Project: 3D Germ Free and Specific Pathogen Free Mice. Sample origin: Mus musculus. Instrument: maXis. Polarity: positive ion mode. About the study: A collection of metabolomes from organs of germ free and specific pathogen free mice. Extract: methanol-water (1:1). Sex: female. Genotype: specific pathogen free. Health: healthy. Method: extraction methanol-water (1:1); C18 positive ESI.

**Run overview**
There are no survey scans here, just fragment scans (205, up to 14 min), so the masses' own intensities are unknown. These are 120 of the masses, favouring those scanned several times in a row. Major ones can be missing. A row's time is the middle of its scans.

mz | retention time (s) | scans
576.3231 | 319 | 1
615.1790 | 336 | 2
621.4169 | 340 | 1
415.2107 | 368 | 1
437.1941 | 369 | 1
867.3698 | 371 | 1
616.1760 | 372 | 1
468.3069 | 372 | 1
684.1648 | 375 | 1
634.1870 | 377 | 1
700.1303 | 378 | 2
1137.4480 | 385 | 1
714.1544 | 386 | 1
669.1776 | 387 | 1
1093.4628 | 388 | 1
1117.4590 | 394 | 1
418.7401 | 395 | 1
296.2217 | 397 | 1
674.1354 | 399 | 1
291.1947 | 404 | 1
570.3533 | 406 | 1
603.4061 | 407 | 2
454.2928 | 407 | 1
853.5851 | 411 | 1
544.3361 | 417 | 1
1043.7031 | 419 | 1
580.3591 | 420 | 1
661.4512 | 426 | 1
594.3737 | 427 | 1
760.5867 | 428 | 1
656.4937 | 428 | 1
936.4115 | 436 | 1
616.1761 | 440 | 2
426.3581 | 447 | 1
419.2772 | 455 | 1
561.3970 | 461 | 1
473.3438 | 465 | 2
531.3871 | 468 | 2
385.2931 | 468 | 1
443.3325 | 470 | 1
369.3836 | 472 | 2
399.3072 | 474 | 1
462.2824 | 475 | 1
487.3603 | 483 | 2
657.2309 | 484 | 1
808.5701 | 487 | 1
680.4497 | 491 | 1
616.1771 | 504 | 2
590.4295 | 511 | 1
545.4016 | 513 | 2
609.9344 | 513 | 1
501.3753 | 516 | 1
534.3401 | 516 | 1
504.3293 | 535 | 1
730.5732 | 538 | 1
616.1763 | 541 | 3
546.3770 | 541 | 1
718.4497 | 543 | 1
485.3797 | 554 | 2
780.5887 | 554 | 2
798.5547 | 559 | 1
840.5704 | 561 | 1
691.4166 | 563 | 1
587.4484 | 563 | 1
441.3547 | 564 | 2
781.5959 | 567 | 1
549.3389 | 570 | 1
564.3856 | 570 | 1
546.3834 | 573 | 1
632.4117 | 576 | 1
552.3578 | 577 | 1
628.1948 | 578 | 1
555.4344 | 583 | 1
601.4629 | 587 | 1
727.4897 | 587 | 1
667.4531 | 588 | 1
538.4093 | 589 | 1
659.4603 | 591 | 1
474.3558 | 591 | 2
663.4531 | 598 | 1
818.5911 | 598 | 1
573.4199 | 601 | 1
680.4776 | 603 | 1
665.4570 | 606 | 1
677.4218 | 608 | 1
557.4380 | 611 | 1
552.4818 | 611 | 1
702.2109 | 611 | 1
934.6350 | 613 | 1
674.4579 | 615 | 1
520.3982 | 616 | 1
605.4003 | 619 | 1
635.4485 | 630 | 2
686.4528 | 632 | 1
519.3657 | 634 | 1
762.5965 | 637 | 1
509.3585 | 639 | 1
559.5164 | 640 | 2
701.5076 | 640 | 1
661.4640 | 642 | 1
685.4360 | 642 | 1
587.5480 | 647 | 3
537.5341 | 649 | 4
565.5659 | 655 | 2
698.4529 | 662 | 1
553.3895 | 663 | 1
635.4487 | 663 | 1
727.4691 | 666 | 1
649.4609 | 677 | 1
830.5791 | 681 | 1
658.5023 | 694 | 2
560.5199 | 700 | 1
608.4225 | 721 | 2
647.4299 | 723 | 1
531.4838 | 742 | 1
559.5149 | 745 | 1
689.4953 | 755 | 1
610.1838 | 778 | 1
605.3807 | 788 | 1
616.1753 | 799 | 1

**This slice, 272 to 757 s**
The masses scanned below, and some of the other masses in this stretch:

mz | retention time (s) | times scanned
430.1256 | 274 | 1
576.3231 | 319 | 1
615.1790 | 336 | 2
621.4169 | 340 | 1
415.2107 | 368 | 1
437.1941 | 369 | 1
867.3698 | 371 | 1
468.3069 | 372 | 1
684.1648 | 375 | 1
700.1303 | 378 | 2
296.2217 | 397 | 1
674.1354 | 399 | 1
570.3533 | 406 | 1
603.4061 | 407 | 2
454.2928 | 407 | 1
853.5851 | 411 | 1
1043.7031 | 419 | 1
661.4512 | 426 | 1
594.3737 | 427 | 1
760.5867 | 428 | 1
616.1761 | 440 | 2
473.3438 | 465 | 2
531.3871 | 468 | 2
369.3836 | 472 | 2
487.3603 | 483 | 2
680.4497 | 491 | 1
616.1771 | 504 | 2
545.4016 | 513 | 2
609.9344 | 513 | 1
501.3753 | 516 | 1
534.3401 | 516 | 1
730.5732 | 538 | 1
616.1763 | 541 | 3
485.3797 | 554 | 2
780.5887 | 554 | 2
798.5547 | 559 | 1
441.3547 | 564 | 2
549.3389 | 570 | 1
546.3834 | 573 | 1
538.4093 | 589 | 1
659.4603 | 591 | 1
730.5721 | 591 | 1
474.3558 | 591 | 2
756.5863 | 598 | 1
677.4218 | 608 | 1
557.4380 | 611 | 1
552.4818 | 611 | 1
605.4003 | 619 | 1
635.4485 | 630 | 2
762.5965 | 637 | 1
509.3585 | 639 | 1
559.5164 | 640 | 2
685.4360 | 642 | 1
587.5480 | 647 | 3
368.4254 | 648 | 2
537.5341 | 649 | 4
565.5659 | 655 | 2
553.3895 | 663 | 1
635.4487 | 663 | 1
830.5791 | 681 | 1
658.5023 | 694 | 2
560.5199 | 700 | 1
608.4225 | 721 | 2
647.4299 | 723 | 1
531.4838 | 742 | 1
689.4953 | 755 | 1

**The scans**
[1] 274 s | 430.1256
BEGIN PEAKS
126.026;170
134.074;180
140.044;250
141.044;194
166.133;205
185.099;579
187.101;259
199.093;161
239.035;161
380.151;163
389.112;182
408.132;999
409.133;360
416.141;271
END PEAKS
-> By mass alone: 166.133 C9H16N3+, 141.044 C9H5N2+. No formula scored well. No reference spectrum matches.

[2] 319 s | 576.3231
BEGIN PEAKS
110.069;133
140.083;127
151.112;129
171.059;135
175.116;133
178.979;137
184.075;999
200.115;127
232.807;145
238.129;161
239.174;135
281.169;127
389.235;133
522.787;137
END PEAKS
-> By mass alone: 151.112 C10H15O+. No formula scored well. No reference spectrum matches.

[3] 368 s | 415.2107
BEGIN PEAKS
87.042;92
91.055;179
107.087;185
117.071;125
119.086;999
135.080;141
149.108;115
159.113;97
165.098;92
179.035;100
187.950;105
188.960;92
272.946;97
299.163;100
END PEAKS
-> Ion formula C24H31O6+; adduct and structure open. Estimated probability 0.99.

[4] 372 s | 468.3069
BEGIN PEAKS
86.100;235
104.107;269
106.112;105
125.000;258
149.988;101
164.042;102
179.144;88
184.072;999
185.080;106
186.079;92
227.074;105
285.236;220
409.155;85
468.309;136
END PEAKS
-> lysophosphatidylcholine; LPC 14:0; C22H46NO7P; [M+H]+. The spectrum gives chain length, not branching or attachment site.

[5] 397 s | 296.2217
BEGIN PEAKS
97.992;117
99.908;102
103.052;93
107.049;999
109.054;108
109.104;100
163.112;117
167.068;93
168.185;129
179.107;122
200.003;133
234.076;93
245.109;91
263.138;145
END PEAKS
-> Ion formula C17H30NO3+; adduct and structure open. Estimated probability 0.95.

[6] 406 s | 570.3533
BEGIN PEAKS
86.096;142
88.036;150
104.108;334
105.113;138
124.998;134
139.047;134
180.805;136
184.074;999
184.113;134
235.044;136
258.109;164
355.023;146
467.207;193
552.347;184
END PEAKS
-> lysophosphatidylcholine; LPC 22:5; C30H52NO7P; [M+H]+. Double-bond position and branching are not determined.

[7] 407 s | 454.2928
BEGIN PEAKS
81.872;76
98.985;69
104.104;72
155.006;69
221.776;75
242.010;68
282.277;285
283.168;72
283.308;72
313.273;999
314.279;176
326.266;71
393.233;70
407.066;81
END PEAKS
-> Ion formula C21H45NO7P+; adduct and structure open. Estimated probability 1.00.

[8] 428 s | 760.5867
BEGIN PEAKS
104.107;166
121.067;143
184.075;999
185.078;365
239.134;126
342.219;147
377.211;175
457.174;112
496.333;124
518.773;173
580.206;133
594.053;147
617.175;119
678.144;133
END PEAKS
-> Fragments: 184.075 C12H10NO+, 104.107 C5H14NO+. C42H83NO8P+; most likely C42H82NO8P as [M+H]+. No structure assigned.

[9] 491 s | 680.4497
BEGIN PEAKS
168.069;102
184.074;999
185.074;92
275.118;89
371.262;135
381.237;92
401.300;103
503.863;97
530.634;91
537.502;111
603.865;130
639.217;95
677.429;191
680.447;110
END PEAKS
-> A weak lead: PS 28:0, C34H66NO10P, [M+H]+. Estimated probability 0.58.

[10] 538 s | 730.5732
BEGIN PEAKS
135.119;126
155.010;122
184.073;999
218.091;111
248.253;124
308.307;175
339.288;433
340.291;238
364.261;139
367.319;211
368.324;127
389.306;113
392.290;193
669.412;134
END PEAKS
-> Assigned product ions: 367.319 C23H43O3+, 339.288 C21H39O3+, 184.073 C5H15NO4P+, 155.010 C3H8O5P+. Best ion formula, uncertain: C41H81NO7P+. Estimated probability 0.85. Likely class: Glycerophospholipids.

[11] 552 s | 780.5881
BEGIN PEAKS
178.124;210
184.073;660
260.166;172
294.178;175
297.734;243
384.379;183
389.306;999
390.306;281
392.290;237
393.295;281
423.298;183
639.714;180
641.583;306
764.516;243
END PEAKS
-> Assigned product ions: 392.290 C20H43NO4P+, 389.306 C25H41O3+, 184.073 C5H15NO4P+. Best ion formula, uncertain: C45H83NO7P+.

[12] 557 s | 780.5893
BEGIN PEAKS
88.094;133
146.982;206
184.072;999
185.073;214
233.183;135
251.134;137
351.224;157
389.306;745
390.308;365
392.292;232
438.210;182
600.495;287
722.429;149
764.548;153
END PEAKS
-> Ion formula C45H83NO7P+; adduct and structure open.

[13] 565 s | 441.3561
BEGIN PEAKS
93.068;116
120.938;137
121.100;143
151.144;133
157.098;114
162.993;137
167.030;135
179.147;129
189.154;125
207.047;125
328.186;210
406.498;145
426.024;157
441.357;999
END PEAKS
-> No formula scored well. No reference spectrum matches.

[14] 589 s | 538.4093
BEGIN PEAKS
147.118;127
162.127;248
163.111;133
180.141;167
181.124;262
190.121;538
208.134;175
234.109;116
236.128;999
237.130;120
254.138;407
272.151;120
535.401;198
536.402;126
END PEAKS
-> Fragments: 254.138 C13H20NO4+, 236.128 C13H18NO3+. Ion formula C31H56NO6+; adduct and structure open. Estimated probability 0.94.
Structure candidates for C31H55NO6 [M+H]+, most likely first: 0.20 Malyngamide E, CCCCCCCC(C)CC(CC=CCCC(=O)NC(COC)C(O)C1=CC(C)C(O)C(C)(C)C1=O)OC | 0.05 CCCCCCCC(C)CC(CC=CCCC(=O)NCC(O)(COC)C1=CC(C)C(O)C(C)(C)C1=O)OC | 0.75 something else

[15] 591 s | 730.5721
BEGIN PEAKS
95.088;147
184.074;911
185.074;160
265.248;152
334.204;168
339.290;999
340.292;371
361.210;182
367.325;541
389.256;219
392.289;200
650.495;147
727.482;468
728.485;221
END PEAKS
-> Assigned ions: 650.495 C38H69NO5P+, 339.290 C21H39O3+, 184.074 C5H15NO4P+. Ion formula C41H81NO7P+; adduct and structure open. Estimated probability 0.97.

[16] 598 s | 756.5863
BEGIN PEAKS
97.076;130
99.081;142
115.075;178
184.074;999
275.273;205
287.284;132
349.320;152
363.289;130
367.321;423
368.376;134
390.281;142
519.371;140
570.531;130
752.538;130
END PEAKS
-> By mass alone: 99.081 C6H11O+, 97.076 C5H9N2+. No formula scored well. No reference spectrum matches.

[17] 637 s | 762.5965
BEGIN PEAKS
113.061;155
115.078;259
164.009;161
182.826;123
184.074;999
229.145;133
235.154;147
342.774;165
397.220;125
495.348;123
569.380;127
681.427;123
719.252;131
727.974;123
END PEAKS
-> Lipid: PC 34:0 (C42H84NO8P, [M+H]+).

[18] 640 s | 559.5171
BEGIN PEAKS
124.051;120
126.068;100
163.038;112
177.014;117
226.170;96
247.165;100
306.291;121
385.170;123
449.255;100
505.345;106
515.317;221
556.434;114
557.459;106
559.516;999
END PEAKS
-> Best ion formula, uncertain: C34H68N2NaO2+. This ion alone may not settle the call.

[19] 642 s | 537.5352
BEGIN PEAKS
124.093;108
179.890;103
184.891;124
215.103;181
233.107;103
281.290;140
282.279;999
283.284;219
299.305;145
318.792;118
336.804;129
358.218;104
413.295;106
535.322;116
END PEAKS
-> Best ion formula, uncertain: C34H69N2O2+. Much of the strong signal is not assigned to this ion.

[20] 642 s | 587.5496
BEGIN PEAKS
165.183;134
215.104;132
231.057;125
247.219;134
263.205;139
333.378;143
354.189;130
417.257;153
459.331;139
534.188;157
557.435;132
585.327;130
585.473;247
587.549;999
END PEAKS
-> Best ion formula, uncertain: C36H72N2NaO2+. This ion alone may not settle the call. Much of the strong signal is not assigned to this ion.

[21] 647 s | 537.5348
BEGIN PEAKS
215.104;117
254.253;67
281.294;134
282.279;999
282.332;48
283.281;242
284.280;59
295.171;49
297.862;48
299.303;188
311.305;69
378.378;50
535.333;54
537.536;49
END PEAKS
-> C34H69N2O2+; most likely C34H68N2O2 as [M+H]+. No structure assigned. Estimated probability 0.84.
Structure candidates for C34H68N2O2 [M+H]+, most likely first: 0.38 N-[2-(hexadecanoylamino)ethyl]hexadecanamide, CCCCCCCCCCCCCCCC(=O)NCCNC(=O)CCCCCCCCCCCCCCC | 0.05 2-hexyl-N-[2-(2-hexyldecanoylamino)ethyl]decanamide, CCCCCCCCC(CCCCCC)C(=O)NCCNC(=O)C(CCCCCC)CCCCCCCC | 0.57 something else

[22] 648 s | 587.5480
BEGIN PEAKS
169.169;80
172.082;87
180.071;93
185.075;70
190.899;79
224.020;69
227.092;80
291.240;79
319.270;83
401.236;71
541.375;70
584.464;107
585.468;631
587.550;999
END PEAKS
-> Best ion formula, uncertain: C36H72N2NaO2+. This ion alone may not settle the call.

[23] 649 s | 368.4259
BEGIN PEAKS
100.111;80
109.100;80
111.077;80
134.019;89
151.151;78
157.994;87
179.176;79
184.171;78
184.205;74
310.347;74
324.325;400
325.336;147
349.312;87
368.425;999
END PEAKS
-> By mass alone: 109.100 C8H13+, 100.111 C6H14N+. No formula scored well. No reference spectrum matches.

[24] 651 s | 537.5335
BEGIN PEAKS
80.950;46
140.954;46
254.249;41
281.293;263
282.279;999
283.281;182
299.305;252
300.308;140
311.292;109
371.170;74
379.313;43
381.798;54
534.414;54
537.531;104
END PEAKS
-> C34H69N2O2+; most likely C34H68N2O2 as [M+H]+. No structure assigned. This scan alone may not settle the call. Estimated probability 0.76.
Structure candidates for C34H68N2O2 [M+H]+, most likely first: 0.26 N-[2-(hexadecanoylamino)ethyl]hexadecanamide, CCCCCCCCCCCCCCCC(=O)NCCNC(=O)CCCCCCCCCCCCCCC | 0.05 2-hexyl-N-[2-(2-hexyldecanoylamino)ethyl]decanamide, CCCCCCCCC(CCCCCC)C(=O)NCCNC(=O)C(CCCCCC)CCCCCCCC | 0.69 something else

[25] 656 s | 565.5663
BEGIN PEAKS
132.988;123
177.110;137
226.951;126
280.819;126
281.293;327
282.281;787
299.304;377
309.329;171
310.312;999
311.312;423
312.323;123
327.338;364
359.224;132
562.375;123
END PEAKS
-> Best ion formula, uncertain: C36H73N2O2+.

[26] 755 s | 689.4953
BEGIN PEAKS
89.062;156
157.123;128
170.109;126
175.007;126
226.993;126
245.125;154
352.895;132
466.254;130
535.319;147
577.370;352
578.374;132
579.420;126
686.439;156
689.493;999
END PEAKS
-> Best ion formula, uncertain: C39H70NaO8+. This spectrum alone may not be enough to confirm it. Much of the strong signal is not assigned to this ion.

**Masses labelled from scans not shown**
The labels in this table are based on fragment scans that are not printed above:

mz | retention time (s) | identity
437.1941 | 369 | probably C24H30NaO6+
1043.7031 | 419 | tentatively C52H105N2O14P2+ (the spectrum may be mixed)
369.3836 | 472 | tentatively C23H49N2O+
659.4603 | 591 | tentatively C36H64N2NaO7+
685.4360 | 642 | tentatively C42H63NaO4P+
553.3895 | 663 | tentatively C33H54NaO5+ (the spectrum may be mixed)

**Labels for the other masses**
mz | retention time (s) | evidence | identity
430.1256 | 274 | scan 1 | no label
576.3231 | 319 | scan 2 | no label
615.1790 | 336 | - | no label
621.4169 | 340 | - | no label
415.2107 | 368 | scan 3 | C24H31O6+
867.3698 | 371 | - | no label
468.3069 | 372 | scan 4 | LPC 14:0, C22H46NO7P [M+H]+
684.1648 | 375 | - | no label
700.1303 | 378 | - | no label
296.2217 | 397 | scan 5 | C17H30NO3+
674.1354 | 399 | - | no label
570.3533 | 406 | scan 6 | LPC 22:5, C30H52NO7P [M+H]+
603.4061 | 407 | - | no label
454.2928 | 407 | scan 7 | C21H45NO7P+
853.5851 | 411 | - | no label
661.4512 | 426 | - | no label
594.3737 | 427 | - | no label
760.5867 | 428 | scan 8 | probably C42H82NO8P [M+H]+
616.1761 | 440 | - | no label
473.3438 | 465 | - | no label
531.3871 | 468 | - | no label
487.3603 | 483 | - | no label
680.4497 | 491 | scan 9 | tentatively PS 28:0, C34H66NO10P [M+H]+
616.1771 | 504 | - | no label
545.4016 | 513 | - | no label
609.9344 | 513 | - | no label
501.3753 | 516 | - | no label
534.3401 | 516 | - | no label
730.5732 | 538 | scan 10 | tentatively C41H81NO7P+
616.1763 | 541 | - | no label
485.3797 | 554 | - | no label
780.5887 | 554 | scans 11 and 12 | tentatively C45H83NO7P+
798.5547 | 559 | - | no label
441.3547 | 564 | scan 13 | no label
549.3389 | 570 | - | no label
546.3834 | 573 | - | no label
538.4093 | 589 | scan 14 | C31H56NO6+
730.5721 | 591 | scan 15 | C41H81NO7P+
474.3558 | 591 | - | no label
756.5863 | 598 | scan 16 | no label
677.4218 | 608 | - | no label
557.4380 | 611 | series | probably a PEG-type polymer or detergent, in a series 44.026 Da apart in neutral mass
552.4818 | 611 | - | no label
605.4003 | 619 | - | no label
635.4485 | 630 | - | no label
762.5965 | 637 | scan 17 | PC 34:0, C42H84NO8P [M+H]+
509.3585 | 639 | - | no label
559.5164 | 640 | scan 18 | tentatively C34H68N2NaO2+
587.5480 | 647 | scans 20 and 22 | tentatively C36H72N2NaO2+ (the spectrum may be mixed)
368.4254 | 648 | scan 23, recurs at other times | no label (perhaps background, or a peak's tail)
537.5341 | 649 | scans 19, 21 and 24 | probably C34H68N2O2 [M+H]+
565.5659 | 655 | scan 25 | tentatively C36H73N2O2+
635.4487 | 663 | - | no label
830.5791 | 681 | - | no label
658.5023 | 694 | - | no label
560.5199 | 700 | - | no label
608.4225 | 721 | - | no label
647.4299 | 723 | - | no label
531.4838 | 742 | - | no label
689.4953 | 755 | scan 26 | tentatively C39H70NaO8+ (the spectrum may be mixed)